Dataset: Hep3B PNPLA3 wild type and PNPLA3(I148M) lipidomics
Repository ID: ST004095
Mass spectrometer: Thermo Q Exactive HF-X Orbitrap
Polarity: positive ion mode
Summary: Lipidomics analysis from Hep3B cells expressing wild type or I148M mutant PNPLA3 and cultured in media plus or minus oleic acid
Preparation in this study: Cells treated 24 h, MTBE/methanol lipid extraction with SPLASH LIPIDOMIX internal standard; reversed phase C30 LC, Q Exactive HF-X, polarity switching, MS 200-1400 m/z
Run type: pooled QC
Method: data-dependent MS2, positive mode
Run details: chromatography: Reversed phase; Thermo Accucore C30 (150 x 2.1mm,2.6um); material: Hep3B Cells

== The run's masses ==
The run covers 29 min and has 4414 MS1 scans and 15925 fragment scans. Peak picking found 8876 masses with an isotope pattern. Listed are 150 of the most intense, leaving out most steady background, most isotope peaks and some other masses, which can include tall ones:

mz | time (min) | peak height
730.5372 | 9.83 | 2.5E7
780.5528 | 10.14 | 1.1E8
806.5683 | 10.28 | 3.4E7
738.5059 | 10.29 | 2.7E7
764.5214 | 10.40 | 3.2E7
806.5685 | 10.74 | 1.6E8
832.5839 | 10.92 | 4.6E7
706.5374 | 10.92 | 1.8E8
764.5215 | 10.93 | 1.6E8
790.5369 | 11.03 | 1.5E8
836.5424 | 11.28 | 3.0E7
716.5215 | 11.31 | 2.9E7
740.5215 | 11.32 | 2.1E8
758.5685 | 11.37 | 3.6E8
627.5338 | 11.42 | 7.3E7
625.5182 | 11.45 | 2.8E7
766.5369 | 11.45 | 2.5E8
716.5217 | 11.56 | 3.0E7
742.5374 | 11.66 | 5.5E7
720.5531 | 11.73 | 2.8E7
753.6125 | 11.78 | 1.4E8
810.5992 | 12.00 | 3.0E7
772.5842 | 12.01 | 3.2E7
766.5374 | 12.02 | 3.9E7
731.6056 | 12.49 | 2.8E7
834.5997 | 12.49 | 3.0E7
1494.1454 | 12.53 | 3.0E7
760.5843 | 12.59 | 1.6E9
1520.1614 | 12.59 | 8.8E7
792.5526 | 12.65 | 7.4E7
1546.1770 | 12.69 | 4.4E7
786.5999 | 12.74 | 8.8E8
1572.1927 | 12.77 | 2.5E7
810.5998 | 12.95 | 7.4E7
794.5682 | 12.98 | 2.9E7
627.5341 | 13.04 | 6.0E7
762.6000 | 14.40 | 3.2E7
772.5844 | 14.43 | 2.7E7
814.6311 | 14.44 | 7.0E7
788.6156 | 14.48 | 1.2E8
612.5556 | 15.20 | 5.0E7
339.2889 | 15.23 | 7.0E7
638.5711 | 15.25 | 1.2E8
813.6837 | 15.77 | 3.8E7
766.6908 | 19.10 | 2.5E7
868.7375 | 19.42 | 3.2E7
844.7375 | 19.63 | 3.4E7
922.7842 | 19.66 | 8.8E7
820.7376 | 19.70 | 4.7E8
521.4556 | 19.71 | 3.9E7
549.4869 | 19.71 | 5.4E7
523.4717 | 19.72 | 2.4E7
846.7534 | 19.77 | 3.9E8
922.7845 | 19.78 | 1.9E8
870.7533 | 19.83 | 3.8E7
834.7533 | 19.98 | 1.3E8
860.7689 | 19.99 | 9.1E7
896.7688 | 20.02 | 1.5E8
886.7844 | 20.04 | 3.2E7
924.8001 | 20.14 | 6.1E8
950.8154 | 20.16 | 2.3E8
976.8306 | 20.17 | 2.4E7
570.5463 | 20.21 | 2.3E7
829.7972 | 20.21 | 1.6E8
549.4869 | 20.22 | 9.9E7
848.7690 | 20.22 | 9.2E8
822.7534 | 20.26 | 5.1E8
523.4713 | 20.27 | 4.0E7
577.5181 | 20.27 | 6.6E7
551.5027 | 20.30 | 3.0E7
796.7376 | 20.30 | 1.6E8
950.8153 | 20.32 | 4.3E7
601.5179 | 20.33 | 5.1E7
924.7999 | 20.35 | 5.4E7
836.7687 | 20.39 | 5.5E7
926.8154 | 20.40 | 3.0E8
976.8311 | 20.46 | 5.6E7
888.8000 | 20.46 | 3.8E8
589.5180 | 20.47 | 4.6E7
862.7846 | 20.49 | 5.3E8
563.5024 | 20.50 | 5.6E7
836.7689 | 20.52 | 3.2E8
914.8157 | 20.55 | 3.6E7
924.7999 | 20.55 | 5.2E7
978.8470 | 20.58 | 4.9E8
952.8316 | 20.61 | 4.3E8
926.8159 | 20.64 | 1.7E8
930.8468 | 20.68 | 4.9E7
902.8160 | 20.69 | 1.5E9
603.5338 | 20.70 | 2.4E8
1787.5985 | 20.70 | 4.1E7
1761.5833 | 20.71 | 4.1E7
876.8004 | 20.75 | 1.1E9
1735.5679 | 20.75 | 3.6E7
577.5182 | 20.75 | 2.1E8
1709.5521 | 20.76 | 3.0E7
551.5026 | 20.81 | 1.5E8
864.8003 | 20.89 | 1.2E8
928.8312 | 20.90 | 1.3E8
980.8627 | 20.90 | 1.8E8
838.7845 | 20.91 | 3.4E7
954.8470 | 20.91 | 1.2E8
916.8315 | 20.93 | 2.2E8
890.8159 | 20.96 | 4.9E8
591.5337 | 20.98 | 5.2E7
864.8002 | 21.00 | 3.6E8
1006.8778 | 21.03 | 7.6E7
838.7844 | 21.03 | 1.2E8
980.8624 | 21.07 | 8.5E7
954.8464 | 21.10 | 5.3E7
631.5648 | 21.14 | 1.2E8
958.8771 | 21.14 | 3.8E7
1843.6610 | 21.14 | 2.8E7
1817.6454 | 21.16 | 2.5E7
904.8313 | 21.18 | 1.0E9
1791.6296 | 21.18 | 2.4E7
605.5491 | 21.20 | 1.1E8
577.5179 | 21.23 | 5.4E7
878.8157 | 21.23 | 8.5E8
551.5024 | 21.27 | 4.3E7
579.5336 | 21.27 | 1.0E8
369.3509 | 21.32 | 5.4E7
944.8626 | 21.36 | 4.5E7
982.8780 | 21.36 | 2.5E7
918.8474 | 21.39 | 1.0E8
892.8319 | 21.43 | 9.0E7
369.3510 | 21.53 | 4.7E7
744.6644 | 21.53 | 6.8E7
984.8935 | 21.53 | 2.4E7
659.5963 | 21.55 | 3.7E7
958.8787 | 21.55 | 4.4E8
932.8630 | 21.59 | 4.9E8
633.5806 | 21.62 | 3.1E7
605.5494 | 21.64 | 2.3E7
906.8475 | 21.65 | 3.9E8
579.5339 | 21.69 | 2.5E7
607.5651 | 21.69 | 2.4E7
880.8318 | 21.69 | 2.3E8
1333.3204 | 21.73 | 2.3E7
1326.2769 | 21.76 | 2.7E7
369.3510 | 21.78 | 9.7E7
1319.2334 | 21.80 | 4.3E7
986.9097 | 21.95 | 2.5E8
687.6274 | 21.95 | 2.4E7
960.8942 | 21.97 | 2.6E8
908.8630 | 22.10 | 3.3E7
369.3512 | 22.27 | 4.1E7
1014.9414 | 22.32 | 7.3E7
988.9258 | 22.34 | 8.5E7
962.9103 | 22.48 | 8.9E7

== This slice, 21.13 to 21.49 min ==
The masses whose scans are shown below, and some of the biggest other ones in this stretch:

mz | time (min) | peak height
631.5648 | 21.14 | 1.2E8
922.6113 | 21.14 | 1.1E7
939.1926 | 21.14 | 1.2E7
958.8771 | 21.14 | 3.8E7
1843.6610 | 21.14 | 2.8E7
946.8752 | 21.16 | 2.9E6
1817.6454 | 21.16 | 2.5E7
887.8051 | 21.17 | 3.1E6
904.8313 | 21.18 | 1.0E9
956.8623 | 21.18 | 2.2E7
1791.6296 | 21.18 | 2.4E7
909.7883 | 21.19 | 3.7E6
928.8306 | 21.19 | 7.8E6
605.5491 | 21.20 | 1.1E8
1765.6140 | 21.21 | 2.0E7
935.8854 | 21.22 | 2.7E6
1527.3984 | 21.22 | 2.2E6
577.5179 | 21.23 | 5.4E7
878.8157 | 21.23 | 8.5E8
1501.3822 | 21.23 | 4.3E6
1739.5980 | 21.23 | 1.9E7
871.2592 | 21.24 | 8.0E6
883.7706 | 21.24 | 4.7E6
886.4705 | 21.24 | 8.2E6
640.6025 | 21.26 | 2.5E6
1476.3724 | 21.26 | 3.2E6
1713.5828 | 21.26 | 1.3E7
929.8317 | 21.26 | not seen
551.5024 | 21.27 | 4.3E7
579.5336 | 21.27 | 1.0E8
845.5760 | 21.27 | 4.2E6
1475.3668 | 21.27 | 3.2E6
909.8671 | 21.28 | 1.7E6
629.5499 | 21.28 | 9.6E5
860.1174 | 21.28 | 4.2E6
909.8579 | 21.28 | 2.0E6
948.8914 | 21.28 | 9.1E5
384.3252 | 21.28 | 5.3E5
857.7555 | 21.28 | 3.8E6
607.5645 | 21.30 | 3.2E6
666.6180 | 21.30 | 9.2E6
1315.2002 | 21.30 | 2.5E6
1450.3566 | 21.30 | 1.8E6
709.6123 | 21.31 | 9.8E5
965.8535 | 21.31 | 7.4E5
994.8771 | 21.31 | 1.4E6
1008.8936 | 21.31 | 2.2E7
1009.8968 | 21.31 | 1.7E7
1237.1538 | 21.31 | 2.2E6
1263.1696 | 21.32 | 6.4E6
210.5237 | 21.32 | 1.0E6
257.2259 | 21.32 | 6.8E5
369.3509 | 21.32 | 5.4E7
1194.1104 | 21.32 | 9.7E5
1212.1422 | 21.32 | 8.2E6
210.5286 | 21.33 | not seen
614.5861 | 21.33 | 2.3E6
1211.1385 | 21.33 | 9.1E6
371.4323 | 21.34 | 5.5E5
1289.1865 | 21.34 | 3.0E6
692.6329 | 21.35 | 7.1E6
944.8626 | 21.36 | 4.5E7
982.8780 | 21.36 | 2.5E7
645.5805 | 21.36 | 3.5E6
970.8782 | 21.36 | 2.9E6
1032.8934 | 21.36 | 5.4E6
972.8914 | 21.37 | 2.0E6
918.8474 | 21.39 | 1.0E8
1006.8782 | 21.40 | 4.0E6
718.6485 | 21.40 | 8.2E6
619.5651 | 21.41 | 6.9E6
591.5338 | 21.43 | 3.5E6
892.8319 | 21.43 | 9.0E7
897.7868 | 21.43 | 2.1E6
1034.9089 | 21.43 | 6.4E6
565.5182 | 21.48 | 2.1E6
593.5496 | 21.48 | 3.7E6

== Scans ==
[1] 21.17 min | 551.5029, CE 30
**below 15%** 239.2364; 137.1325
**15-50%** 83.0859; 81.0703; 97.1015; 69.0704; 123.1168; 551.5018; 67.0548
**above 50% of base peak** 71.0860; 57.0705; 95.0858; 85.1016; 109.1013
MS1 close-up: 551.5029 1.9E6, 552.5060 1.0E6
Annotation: Best ion formula, uncertain: C35H67O4+.
Peaks: m/z 57.0705 C4H9+ | m/z 67.0548 C5H7+ | m/z 69.0704 C5H9+ | m/z 71.0860 C5H11+ | m/z 81.0703 C6H9+ | m/z 83.0859 C6H11+ | m/z 85.1016 C6H13+ | m/z 95.0858 C7H11+ | m/z 97.1015 C7H13+ | m/z 109.1013 C8H13+ | m/z 123.1168 C9H15+ | m/z 137.1325 C10H17+ | m/z 551.5018 C35H67O4+ precursor

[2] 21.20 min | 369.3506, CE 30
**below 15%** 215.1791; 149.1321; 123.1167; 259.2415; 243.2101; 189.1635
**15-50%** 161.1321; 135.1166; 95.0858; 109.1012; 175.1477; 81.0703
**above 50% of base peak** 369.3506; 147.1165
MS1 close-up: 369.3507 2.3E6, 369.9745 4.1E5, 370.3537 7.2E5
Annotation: [M+H-2H2O]+ of C27H48O2; a weak lead is 5-beta-cholestan-3-beta,6-beta-diol, CC(C)CCCC(C)C1CCC2C3CC(O)C4CC(O)CCC4(C)C3CCC12C or something close to it. Likely class: Steroids and steroid derivatives.
Peaks: m/z 81.0703 C6H9+ | m/z 95.0858 C7H11+ | m/z 109.1012 C8H13+ | m/z 123.1167 C9H15+ | m/z 135.1166 C10H15+ | m/z 147.1165 C11H15+ | m/z 149.1321 C11H17+ | m/z 161.1321 C12H17+ | m/z 175.1477 C13H19+ | m/z 189.1635 C14H21+ | m/z 215.1791 C16H23+ | m/z 369.3506 C27H45+ precursor

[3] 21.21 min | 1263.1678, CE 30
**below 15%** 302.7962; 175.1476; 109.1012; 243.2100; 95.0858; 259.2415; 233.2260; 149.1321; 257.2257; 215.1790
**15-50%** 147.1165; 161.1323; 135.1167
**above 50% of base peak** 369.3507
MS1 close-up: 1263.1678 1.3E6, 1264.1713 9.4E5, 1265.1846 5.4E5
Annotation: Composition C86H152NO4+; not identified further. This ion alone may not settle the call.

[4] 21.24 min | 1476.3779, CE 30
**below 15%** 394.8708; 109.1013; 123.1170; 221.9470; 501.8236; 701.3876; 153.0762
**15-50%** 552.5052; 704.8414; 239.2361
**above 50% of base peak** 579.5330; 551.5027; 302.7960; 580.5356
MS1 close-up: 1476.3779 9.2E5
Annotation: Unknown.

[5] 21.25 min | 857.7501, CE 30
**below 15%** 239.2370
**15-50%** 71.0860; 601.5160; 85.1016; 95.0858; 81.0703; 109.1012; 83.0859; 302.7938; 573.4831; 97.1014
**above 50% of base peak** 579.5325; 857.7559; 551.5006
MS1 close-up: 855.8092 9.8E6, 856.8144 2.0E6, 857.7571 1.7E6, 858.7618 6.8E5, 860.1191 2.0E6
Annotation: Unknown.

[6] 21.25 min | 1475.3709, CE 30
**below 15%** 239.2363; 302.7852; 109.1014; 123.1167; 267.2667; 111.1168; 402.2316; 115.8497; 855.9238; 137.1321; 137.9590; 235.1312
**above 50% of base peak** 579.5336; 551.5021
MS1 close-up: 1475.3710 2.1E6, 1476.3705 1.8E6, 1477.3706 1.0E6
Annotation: No confident match or formula.

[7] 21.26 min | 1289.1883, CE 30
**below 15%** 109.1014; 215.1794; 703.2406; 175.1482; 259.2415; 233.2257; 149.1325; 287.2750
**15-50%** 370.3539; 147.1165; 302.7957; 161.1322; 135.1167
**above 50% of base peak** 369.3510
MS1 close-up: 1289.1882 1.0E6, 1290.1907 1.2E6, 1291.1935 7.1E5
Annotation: Unassigned.

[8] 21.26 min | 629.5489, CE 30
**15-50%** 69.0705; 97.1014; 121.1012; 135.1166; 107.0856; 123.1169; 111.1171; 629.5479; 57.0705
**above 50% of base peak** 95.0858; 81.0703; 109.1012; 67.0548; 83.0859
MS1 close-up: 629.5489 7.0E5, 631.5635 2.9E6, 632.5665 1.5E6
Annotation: Best ion formula, uncertain: C41H73O4+.
Peaks: m/z 57.0705 C4H9+ | m/z 67.0548 C5H7+ | m/z 69.0705 C5H9+ | m/z 81.0703 C6H9+ | m/z 83.0859 C6H11+ | m/z 95.0858 C7H11+ | m/z 97.1014 C7H13+ | m/z 107.0856 C8H11+ | m/z 109.1012 C8H13+ | m/z 111.1171 C8H15+ | m/z 121.1012 C9H13+ | m/z 123.1169 C9H15+ | m/z 135.1166 C10H15+ | m/z 629.5479 C41H73O4+ precursor

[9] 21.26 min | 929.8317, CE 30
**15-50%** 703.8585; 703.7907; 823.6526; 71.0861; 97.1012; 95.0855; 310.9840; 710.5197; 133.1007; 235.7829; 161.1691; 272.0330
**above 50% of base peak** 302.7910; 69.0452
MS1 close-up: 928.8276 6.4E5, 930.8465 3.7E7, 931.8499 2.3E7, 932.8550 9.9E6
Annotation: Not annotated.

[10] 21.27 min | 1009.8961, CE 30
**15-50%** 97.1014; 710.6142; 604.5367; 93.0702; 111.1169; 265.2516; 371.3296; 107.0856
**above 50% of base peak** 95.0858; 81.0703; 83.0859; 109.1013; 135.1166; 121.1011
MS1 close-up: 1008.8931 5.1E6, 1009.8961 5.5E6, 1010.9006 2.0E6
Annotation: Not annotated.

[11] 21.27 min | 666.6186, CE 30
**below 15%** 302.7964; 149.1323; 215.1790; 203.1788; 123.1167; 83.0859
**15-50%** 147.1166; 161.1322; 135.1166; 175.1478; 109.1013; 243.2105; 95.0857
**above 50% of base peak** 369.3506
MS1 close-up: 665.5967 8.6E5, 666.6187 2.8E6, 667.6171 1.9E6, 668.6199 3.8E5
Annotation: [M+NH4]+ of CE 18:2, C45H76O2 (rule-based lipid annotation).
Peaks: m/z 83.0859 C6H11+ | m/z 95.0857 C7H11+ | m/z 109.1013 C8H13+ | m/z 123.1167 C9H15+ | m/z 135.1166 C10H15+ | m/z 147.1166 C11H15+ | m/z 149.1323 C11H17+ | m/z 161.1322 C12H17+ | m/z 175.1478 C13H19+ | m/z 215.1790 C16H23+ | m/z 243.2105 C18H27+

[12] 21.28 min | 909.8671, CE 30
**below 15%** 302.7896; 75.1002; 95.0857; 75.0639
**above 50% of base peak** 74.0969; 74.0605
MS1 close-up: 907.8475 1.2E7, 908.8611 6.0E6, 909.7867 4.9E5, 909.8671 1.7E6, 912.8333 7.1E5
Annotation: No annotation.

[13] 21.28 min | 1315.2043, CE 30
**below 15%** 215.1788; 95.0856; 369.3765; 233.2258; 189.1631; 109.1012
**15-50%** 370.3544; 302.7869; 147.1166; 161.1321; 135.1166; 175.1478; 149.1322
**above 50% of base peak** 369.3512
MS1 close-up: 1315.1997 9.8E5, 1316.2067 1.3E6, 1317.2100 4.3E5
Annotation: Elutes with scan 11, and together they fit one molecule, C45H76O2, as [M+NH4]+ there and [2M+NH4]+ here. So this ion is probably C90H156NO4+.

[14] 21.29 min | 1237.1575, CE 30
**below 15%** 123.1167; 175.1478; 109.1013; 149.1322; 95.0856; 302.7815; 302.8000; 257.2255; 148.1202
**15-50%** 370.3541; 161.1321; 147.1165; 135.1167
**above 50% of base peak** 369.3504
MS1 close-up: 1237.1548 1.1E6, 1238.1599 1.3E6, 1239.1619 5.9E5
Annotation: Unassigned.

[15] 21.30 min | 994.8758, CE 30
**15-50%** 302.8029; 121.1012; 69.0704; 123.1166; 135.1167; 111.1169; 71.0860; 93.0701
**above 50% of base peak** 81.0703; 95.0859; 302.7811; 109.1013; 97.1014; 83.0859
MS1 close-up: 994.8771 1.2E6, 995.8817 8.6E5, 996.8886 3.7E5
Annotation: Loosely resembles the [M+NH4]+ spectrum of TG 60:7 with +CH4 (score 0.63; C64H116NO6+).

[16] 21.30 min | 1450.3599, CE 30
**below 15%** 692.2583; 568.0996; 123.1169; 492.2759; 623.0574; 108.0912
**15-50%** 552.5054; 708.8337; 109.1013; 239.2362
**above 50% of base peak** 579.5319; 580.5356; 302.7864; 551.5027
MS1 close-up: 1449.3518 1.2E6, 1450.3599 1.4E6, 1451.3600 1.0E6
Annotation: Unknown.

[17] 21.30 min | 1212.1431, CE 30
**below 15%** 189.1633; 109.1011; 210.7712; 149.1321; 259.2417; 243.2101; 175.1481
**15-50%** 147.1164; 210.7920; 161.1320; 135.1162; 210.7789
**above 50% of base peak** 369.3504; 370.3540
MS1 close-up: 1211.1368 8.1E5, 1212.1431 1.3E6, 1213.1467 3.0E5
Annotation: No confident match or formula.

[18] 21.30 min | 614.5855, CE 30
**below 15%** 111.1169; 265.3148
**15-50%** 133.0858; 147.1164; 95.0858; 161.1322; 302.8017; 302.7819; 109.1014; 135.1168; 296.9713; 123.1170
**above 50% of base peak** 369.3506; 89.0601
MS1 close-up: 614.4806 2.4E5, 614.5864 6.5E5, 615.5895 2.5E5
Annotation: [M+NH4]+ of CE 14:0, C41H72O2 (rule-based lipid annotation).
Peaks: m/z 95.0858 C7H11+ | m/z 109.1014 C8H13+ | m/z 111.1169 C8H15+ | m/z 123.1170 C9H15+ | m/z 135.1168 C10H15+ | m/z 147.1164 C11H15+ | m/z 161.1322 C12H17+

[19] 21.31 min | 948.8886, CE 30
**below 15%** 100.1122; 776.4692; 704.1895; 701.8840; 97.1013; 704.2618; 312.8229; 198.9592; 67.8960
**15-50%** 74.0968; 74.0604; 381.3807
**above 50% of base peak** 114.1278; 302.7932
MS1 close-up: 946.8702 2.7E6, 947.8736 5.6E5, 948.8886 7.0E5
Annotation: Unknown.

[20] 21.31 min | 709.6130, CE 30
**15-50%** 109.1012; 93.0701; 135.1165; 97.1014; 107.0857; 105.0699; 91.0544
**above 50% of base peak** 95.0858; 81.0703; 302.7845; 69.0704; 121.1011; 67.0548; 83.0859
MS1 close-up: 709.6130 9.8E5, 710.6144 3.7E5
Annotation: Unknown.

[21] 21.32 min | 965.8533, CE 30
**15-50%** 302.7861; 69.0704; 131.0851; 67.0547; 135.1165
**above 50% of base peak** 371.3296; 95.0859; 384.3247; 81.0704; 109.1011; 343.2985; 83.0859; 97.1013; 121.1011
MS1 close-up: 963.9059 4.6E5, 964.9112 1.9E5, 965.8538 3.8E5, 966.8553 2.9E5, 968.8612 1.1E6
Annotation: No annotation.

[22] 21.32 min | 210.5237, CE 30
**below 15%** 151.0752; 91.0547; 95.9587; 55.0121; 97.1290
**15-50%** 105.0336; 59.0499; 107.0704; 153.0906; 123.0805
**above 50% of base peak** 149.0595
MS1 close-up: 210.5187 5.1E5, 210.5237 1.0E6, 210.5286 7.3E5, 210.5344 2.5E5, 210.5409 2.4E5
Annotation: No confident match or formula. The spectrum may be mixed.

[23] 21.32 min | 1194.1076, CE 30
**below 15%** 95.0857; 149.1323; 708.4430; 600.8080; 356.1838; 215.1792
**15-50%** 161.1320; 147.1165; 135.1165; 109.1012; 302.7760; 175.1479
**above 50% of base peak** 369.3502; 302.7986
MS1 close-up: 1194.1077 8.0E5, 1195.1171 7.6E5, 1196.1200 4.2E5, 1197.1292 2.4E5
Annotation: Appears at about the same time as scan 18, and together they fit one molecule, C41H72O2, as [M+NH4]+ there and [2M+H]+ here. Going by this scan only: Unknown.

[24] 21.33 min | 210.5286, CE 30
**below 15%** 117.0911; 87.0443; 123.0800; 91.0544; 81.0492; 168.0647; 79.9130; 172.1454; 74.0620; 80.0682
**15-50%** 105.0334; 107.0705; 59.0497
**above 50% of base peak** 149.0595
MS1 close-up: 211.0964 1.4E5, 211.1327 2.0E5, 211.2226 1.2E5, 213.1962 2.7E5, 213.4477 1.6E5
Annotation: Unassigned.

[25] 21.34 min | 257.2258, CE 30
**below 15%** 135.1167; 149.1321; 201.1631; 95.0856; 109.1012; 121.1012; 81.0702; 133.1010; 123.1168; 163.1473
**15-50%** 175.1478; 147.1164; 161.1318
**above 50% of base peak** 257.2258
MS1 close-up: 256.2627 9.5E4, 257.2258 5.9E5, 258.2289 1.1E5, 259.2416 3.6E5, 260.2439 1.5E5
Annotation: Composition C19H29+; not identified further.
Candidates, with the chance of each: Androstane-3,17-diol, CC12CCC3C(CCC4CC(O)CCC43C)C1CCC2O as [M+H-2H2O]+: 14% | CC12CCCC1C1CC=C3CC(O)CCC3(C)C1CC2 as [M+H-H2O]+: 9% | CC12CCCC=C1CCC1C2CCC2(C)C(O)CCC12 as [M+H-H2O]+: 9% | not listed: 68%
Peaks: m/z 81.0702 C6H9+ | m/z 95.0856 C7H11+ | m/z 109.1012 C8H13+ | m/z 121.1012 C9H13+ | m/z 123.1168 C9H15+ | m/z 133.1010 C10H13+ | m/z 135.1167 C10H15+ | m/z 147.1164 C11H15+ | m/z 149.1321 C11H17+ | m/z 175.1478 C13H19+ (C6H10 lost) | m/z 257.2258 C19H29+ precursor

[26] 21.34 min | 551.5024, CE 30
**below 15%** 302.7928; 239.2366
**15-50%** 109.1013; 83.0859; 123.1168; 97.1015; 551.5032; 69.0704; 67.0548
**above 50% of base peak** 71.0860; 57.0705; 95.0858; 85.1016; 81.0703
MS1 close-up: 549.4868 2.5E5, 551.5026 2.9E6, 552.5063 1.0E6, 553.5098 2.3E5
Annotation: Composition C35H67O4+; not identified further. Likely class: Glycerolipids.
Peaks: m/z 57.0705 C4H9+ | m/z 67.0548 C5H7+ | m/z 69.0704 C5H9+ | m/z 71.0860 C5H11+ | m/z 81.0703 C6H9+ | m/z 83.0859 C6H11+ | m/z 85.1016 C6H13+ | m/z 95.0858 C7H11+ | m/z 97.1015 C7H13+ | m/z 109.1013 C8H13+ | m/z 123.1168 C9H15+ | m/z 239.2366 C16H31O+ | m/z 551.5032 C35H67O4+ precursor

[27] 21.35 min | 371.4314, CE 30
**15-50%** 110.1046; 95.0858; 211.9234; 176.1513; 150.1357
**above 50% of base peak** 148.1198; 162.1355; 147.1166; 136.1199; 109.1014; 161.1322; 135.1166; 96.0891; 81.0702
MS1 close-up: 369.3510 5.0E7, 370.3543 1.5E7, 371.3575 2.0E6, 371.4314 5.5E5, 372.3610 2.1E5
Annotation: No confident match or formula. The spectrum may be mixed.

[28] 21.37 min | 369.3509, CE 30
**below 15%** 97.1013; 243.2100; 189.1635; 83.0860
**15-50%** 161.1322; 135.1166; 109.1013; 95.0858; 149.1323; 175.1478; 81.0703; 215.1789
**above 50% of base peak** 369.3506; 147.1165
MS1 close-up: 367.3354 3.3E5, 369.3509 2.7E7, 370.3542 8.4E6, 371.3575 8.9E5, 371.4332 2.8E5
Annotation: [M+H-H2O]+ of C27H46O; a weak lead is Cholesterol, CC(C)CCCC(C)C1CCC2C3CC=C4CC(O)CCC4(C)C3CCC12C or something close to it. Likely class: Steroids and steroid derivatives.
Candidates for C27H46O [M+H-H2O]+, with the chance of each: Cholesterol, CC(C)CCCC(C)C1CCC2C3CC=C4CC(O)CCC4(C)C3CCC12C: 30% | not listed: 70%
Peaks: m/z 81.0703 C6H9+ | m/z 83.0860 C6H11+ | m/z 95.0858 C7H11+ | m/z 97.1013 C7H13+ | m/z 109.1013 C8H13+ | m/z 135.1166 C10H15+ | m/z 147.1165 C11H15+ | m/z 149.1323 C11H17+ | m/z 161.1322 C12H17+ | m/z 175.1478 C13H19+ | m/z 189.1635 C14H21+ | m/z 215.1789 C16H23+ | m/z 369.3506 C27H45+ precursor

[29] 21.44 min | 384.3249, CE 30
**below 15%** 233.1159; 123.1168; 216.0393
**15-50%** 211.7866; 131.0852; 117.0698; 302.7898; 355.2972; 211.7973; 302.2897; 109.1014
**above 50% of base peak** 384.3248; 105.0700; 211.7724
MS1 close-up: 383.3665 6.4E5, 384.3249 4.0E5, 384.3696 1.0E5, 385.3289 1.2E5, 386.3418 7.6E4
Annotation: Unassigned.

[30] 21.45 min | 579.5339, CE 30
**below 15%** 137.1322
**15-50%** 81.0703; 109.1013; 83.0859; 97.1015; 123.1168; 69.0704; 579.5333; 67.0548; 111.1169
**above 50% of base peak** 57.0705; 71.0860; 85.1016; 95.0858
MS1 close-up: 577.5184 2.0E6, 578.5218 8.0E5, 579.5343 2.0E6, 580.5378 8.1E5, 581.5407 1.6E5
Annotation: Ion C37H71O4+, likely [M+H-H2O]+ of C37H72O5; structure open. Likely class: Glycerolipids.
Peaks: m/z 57.0705 C4H9+ | m/z 67.0548 C5H7+ | m/z 69.0704 C5H9+ | m/z 71.0860 C5H11+ | m/z 81.0703 C6H9+ | m/z 83.0859 C6H11+ | m/z 85.1016 C6H13+ | m/z 95.0858 C7H11+ | m/z 97.1015 C7H13+ | m/z 109.1013 C8H13+ | m/z 111.1169 C8H15+ | m/z 123.1168 C9H15+ | m/z 137.1322 C10H17+ | m/z 579.5333 C37H71O4+ precursor

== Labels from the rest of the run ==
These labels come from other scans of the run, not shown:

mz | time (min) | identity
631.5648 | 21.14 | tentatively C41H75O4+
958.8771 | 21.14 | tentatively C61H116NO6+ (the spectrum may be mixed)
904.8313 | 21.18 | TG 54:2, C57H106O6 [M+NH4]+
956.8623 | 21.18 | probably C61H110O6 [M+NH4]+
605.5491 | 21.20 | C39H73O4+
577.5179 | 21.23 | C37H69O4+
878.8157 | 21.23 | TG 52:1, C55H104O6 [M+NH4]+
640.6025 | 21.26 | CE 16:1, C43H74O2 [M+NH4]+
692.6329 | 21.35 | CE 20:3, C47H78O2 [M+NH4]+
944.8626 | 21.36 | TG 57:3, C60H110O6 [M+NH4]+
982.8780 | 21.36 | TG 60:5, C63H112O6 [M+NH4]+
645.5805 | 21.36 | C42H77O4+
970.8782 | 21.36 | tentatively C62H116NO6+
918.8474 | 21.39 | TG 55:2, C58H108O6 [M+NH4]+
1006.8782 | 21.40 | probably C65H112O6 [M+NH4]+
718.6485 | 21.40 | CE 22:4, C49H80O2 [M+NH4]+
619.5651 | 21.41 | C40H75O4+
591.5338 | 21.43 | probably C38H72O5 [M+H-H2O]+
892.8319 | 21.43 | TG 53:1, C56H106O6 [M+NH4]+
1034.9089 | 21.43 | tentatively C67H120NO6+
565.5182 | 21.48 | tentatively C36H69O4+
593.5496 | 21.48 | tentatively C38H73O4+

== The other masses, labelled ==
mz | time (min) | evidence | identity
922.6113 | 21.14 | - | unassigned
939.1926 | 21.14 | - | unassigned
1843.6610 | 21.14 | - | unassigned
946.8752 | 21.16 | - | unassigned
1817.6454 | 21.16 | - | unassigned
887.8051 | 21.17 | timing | probably [M+H]+ of the molecule that gives 904.8313 (TG 54:2)
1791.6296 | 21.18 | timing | probably [2M+NH4]+ of the molecule that gives 904.8313 (TG 54:2)
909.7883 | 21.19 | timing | probably [M+Na]+ of the molecule that gives 904.8313 (TG 54:2)
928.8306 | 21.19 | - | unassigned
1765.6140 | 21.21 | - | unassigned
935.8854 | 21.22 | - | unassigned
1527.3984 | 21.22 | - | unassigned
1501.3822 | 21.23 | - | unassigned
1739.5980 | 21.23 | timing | probably [2M+NH4]+ of the molecule that gives 878.8157 (TG 52:1)
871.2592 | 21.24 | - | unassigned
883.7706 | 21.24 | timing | probably [M+Na]+ of the molecule that gives 878.8157 (TG 52:1)
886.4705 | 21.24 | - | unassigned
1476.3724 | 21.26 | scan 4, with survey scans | probably an isotope peak of 1475.3668
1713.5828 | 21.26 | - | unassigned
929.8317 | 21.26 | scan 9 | unassigned
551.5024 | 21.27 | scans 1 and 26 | tentatively C35H67O4+
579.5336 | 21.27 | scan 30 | probably C37H72O5 [M+H-H2O]+
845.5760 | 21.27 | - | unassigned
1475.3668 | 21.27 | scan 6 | unassigned
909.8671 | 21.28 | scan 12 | unassigned
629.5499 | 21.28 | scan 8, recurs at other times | tentatively C41H73O4+ (perhaps background, or a peak's tail)
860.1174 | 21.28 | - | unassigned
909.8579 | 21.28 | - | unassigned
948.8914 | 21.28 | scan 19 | unassigned
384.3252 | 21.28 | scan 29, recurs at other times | unassigned (perhaps background, or a peak's tail)
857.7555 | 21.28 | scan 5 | unassigned
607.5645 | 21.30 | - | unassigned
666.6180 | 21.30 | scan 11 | CE 18:2, C45H76O2 [M+NH4]+
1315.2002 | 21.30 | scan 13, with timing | probably [2M+NH4]+ of the molecule that gives 666.6180 (CE 18:2)
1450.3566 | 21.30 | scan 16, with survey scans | probably an isotope peak of 1449.3525
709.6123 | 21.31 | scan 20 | unassigned
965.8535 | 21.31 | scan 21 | unassigned
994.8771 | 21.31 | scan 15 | unassigned
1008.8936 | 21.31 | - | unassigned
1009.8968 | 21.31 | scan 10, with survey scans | probably an isotope peak of 1008.8936
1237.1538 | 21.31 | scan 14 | unassigned
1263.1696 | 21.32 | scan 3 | probably C86H152NO4+
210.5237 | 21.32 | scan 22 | unassigned
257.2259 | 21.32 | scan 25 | C19H29+
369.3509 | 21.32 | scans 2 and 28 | tentatively 5-beta-cholestan-3-beta,6-beta-diol or an isomer, C27H48O2 [M+H-2H2O]+
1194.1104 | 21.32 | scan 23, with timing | probably [2M+H]+ of the molecule that gives 614.5861 (CE 14:0)
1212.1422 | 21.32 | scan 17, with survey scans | probably an isotope peak of 1211.1385
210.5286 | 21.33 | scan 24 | unassigned
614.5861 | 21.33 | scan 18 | CE 14:0, C41H72O2 [M+NH4]+
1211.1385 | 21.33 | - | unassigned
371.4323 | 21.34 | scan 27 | unassigned
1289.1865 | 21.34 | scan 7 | unassigned
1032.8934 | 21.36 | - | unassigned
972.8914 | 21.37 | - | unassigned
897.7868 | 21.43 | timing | probably [M+Na]+ of the molecule that gives 892.8319 (TG 53:1)

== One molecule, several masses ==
- At 21.18 min, 4 masses probably come from one molecule, TG 54:2 (C57H106O6): 904.8313 [M+NH4]+, 887.8051 [M+H]+, 909.7883 [M+Na]+ and 1791.6296 [2M+NH4]+.
- At 21.23 min, 3 masses probably come from one molecule, TG 52:1 (C55H104O6): 878.8157 [M+NH4]+, 883.7706 [M+Na]+ and 1739.5980 [2M+NH4]+.
- At 21.30 min, 2 masses probably come from one molecule, CE 18:2 (C45H76O2): 666.6180 [M+NH4]+ and 1315.2002 [2M+NH4]+.
- At 21.33 min, 2 masses probably come from one molecule, CE 14:0 (C41H72O2): 614.5861 [M+NH4]+ and 1194.1104 [2M+H]+.
- At 21.43 min, 2 masses probably come from one molecule, TG 53:1 (C56H106O6): 892.8319 [M+NH4]+ and 897.7868 [M+Na]+.